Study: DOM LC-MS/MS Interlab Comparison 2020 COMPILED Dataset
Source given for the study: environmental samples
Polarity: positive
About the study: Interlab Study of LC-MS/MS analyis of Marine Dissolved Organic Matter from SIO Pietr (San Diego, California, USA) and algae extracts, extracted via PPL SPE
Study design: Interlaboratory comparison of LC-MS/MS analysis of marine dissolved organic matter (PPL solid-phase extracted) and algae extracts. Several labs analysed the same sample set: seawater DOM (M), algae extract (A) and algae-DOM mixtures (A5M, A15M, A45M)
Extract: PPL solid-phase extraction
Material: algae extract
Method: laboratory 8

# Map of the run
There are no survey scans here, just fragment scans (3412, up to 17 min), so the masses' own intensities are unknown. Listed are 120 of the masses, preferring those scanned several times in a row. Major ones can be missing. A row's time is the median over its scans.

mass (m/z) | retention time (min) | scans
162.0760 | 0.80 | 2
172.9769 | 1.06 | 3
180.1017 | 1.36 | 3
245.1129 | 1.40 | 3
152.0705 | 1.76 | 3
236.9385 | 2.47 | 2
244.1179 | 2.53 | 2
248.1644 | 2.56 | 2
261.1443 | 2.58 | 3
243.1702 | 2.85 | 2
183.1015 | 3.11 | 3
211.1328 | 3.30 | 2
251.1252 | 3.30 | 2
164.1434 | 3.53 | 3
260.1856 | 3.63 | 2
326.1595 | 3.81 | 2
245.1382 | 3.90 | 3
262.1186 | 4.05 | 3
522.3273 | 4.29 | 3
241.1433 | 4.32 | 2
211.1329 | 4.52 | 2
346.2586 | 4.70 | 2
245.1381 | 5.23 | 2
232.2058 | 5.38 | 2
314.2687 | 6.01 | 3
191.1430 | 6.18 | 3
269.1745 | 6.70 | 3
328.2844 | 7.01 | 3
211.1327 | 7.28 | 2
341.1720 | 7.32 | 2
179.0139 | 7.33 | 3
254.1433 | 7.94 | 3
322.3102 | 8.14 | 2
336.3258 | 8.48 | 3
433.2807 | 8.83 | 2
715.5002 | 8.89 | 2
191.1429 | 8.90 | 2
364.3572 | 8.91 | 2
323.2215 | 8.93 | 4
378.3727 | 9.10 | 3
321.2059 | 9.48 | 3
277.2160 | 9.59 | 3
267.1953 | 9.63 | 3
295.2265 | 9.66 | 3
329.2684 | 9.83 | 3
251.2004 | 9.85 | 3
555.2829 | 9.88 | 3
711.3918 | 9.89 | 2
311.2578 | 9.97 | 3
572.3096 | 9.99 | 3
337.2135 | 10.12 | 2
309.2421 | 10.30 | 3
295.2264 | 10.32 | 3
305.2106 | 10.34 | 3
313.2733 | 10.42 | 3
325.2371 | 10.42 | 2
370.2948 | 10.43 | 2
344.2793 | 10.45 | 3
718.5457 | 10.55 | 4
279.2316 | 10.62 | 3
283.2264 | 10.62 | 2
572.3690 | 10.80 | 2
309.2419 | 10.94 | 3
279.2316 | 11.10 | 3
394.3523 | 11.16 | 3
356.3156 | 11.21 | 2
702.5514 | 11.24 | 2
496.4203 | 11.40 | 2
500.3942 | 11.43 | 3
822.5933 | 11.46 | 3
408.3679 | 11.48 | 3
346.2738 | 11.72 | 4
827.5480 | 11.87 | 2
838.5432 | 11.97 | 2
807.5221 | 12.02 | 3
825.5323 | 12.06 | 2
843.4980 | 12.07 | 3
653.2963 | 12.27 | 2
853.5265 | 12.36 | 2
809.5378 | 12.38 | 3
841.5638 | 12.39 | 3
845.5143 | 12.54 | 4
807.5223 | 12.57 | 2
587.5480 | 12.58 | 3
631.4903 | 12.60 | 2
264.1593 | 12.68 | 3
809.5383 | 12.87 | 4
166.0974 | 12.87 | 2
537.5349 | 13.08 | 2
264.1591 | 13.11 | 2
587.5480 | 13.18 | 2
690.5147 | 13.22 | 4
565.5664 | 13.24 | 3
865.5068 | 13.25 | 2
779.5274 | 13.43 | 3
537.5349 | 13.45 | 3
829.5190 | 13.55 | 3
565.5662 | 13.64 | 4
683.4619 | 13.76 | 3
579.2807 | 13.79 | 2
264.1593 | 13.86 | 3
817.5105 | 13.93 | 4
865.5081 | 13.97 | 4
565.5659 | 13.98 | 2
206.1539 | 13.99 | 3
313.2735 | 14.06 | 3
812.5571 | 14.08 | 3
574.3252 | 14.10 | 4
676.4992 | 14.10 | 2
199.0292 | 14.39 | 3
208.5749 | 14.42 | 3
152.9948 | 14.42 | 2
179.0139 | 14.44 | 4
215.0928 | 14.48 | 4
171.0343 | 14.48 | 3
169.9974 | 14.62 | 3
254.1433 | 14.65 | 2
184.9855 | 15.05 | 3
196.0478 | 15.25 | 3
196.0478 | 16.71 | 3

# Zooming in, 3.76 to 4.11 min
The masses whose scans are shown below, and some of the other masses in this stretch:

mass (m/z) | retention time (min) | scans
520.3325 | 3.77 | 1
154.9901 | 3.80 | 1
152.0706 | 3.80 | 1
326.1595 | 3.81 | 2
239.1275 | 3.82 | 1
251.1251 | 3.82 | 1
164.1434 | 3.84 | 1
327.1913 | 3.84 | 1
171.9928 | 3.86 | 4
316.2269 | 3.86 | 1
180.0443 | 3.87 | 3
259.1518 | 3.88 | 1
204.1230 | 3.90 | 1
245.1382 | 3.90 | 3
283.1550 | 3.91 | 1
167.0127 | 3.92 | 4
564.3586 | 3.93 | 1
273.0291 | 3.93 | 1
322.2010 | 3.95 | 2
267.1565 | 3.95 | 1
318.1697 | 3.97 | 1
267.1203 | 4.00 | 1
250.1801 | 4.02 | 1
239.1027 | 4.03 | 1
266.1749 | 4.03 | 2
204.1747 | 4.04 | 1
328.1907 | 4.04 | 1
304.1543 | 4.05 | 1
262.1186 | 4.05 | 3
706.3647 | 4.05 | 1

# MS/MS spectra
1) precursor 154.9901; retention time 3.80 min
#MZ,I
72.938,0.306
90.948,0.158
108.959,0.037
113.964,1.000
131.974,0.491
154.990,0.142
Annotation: Likely inorganic or metal-containing ion. Confidence 0.80.

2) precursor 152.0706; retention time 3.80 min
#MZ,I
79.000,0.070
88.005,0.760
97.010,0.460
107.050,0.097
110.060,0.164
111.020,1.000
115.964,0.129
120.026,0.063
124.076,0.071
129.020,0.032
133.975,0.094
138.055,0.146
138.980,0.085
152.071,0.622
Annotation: Losses from the precursor: C2H2O to 110.060. The ion is C8H10NO2+. Some main peaks are unassigned, so the spectrum may be mixed.

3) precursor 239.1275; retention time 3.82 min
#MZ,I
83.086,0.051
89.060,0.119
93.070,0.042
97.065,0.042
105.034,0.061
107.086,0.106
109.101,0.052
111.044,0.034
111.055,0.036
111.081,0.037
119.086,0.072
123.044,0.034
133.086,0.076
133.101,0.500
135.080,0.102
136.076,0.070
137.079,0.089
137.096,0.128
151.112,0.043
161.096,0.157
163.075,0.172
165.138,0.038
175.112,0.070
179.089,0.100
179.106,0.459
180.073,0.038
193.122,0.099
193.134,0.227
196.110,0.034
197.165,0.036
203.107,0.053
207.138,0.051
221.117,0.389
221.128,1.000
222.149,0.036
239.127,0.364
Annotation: Losses from the precursor: H2O to 221.117, C2H4O2 to 179.106, C5H8O4 to 107.086. C13H19O4+; most likely C13H18O4 as [M+H]+. No structure assigned. Confidence 0.92.

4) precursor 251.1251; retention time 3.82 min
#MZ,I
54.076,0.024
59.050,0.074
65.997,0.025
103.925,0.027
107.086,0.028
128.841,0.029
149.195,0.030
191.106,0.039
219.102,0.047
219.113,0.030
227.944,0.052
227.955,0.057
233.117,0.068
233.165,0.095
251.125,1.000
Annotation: The ion is C12H20NaO4+. Another ion of the same compound would help confirm this.

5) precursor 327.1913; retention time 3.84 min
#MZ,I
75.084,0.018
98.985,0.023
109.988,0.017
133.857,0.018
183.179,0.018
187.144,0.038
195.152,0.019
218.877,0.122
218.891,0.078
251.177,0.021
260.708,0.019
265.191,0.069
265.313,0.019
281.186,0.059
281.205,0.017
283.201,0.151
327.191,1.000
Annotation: Losses from the precursor: CO2 to 283.201, CH2O2 to 281.186. Best ion formula, uncertain: C16H27N2O5+. Another ion of the same compound would help confirm this.

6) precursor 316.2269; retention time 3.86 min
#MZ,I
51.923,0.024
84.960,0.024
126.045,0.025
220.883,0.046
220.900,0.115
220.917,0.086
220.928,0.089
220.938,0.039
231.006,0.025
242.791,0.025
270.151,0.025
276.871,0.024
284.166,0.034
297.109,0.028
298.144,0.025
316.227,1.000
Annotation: Best ion formula, uncertain: C20H30NO2+.

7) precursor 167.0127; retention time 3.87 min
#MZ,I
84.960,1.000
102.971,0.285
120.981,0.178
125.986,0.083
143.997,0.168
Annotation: Likely inorganic or metal-containing ion. Confidence 0.80.

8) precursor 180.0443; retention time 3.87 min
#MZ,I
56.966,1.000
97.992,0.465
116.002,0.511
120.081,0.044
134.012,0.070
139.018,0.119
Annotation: Likely calcium adduct ion: CaC6H10N3O+. Confidence 0.94.

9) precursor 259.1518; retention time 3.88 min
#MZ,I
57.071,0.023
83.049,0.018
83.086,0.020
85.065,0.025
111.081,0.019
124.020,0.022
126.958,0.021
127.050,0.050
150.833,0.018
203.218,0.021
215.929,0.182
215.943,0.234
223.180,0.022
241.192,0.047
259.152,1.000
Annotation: Best ion formula, uncertain: C11H24NaO5+. Another ion of the same compound would help confirm this.

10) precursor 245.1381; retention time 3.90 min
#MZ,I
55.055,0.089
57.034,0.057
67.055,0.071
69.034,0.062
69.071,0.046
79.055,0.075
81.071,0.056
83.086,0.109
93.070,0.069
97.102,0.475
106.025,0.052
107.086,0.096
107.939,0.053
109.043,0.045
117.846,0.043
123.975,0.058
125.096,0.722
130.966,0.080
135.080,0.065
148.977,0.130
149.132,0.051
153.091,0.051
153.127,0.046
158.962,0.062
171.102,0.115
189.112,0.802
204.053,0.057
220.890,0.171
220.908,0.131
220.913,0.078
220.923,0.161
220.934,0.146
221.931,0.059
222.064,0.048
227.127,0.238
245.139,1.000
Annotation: Losses from the precursor: H2O to 227.127, C6H10O5 to 83.086. C12H21O5+; most likely C12H20O5 as [M+H]+. No structure assigned. Confidence 0.83.

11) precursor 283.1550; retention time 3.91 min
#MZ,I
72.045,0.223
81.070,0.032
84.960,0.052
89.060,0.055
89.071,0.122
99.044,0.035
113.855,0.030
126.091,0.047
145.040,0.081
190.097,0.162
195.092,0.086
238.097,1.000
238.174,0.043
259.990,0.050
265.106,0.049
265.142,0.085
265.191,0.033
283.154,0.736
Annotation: Losses from the precursor: C2H7N to 238.097. C16H19N4O+; most likely C16H18N4O as [M+H]+. No structure assigned. Confidence 0.87. Class: Benzene and substituted derivatives.
Chance of each structure for C16H18N4O [M+H]+: 0.19 CN(C)C(=O)NC(=Nc1ccccc1)Nc1ccccc1 (in silico) | 0.81 none of these

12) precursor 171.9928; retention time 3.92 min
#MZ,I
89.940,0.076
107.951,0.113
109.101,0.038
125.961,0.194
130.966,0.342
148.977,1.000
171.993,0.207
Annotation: Likely inorganic or metal-containing ion. Confidence 0.80.

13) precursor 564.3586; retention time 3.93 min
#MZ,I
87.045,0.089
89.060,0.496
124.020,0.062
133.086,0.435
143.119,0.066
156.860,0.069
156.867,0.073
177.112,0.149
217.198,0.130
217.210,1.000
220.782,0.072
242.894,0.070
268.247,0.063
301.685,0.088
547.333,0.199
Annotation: Losses from the precursor: NH3 to 547.333. The ion is C24H54NO13+. Confidence 0.96. Class: Organooxygen compounds.

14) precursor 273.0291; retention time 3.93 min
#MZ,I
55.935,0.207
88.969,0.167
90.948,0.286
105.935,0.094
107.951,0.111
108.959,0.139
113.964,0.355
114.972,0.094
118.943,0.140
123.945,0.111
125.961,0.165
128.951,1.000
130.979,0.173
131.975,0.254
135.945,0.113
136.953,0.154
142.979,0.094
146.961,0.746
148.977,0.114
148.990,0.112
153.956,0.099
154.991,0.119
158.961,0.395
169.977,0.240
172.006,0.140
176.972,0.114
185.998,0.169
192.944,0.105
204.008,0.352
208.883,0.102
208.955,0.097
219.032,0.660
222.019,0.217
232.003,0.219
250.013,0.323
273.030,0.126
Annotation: Likely inorganic or metal-containing ion. Confidence 0.80.

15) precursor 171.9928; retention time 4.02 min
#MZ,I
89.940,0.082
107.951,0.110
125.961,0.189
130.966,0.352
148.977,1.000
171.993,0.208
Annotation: Likely inorganic or metal-containing ion. Confidence 0.80.

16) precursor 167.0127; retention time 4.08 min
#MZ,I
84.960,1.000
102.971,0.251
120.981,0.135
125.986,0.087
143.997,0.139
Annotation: Likely inorganic or metal-containing ion. Confidence 0.80.

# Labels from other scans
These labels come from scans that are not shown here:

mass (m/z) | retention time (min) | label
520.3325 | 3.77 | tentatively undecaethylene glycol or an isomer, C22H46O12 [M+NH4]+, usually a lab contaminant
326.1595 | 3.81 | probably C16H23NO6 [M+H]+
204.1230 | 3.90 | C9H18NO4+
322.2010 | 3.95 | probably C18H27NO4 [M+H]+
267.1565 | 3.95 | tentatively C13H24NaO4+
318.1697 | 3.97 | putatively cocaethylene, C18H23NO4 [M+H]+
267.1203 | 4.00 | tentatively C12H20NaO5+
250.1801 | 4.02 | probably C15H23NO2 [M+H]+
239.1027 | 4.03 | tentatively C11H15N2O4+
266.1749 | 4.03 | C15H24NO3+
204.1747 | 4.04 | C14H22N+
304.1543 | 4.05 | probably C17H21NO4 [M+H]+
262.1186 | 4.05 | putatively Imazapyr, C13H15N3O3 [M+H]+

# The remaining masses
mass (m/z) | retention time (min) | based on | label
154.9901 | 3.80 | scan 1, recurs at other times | probably an inorganic or metal-containing ion (perhaps background, or a peak's tail)
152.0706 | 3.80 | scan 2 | probably C8H10NO2+ (the spectrum may be mixed)
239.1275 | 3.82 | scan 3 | probably C13H18O4 [M+H]+
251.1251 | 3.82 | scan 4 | probably C12H20NaO4+
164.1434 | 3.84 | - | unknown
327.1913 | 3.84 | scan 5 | tentatively C16H27N2O5+
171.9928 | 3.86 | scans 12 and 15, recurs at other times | probably an inorganic or metal-containing ion (perhaps background, or a peak's tail)
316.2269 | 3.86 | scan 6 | tentatively C20H30NO2+
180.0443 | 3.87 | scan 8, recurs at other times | probably a calcium adduct ion (perhaps background, or a peak's tail)
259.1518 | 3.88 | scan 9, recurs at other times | tentatively C11H24NaO5+ (perhaps background, or a peak's tail)
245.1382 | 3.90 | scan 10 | probably C12H20O5 [M+H]+
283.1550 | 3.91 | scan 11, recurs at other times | probably C16H18N4O [M+H]+ (perhaps background, or a peak's tail)
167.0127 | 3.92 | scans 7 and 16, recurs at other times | probably an inorganic or metal-containing ion (perhaps background, or a peak's tail)
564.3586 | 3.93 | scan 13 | C24H54NO13+
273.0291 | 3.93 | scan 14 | probably an inorganic or metal-containing ion
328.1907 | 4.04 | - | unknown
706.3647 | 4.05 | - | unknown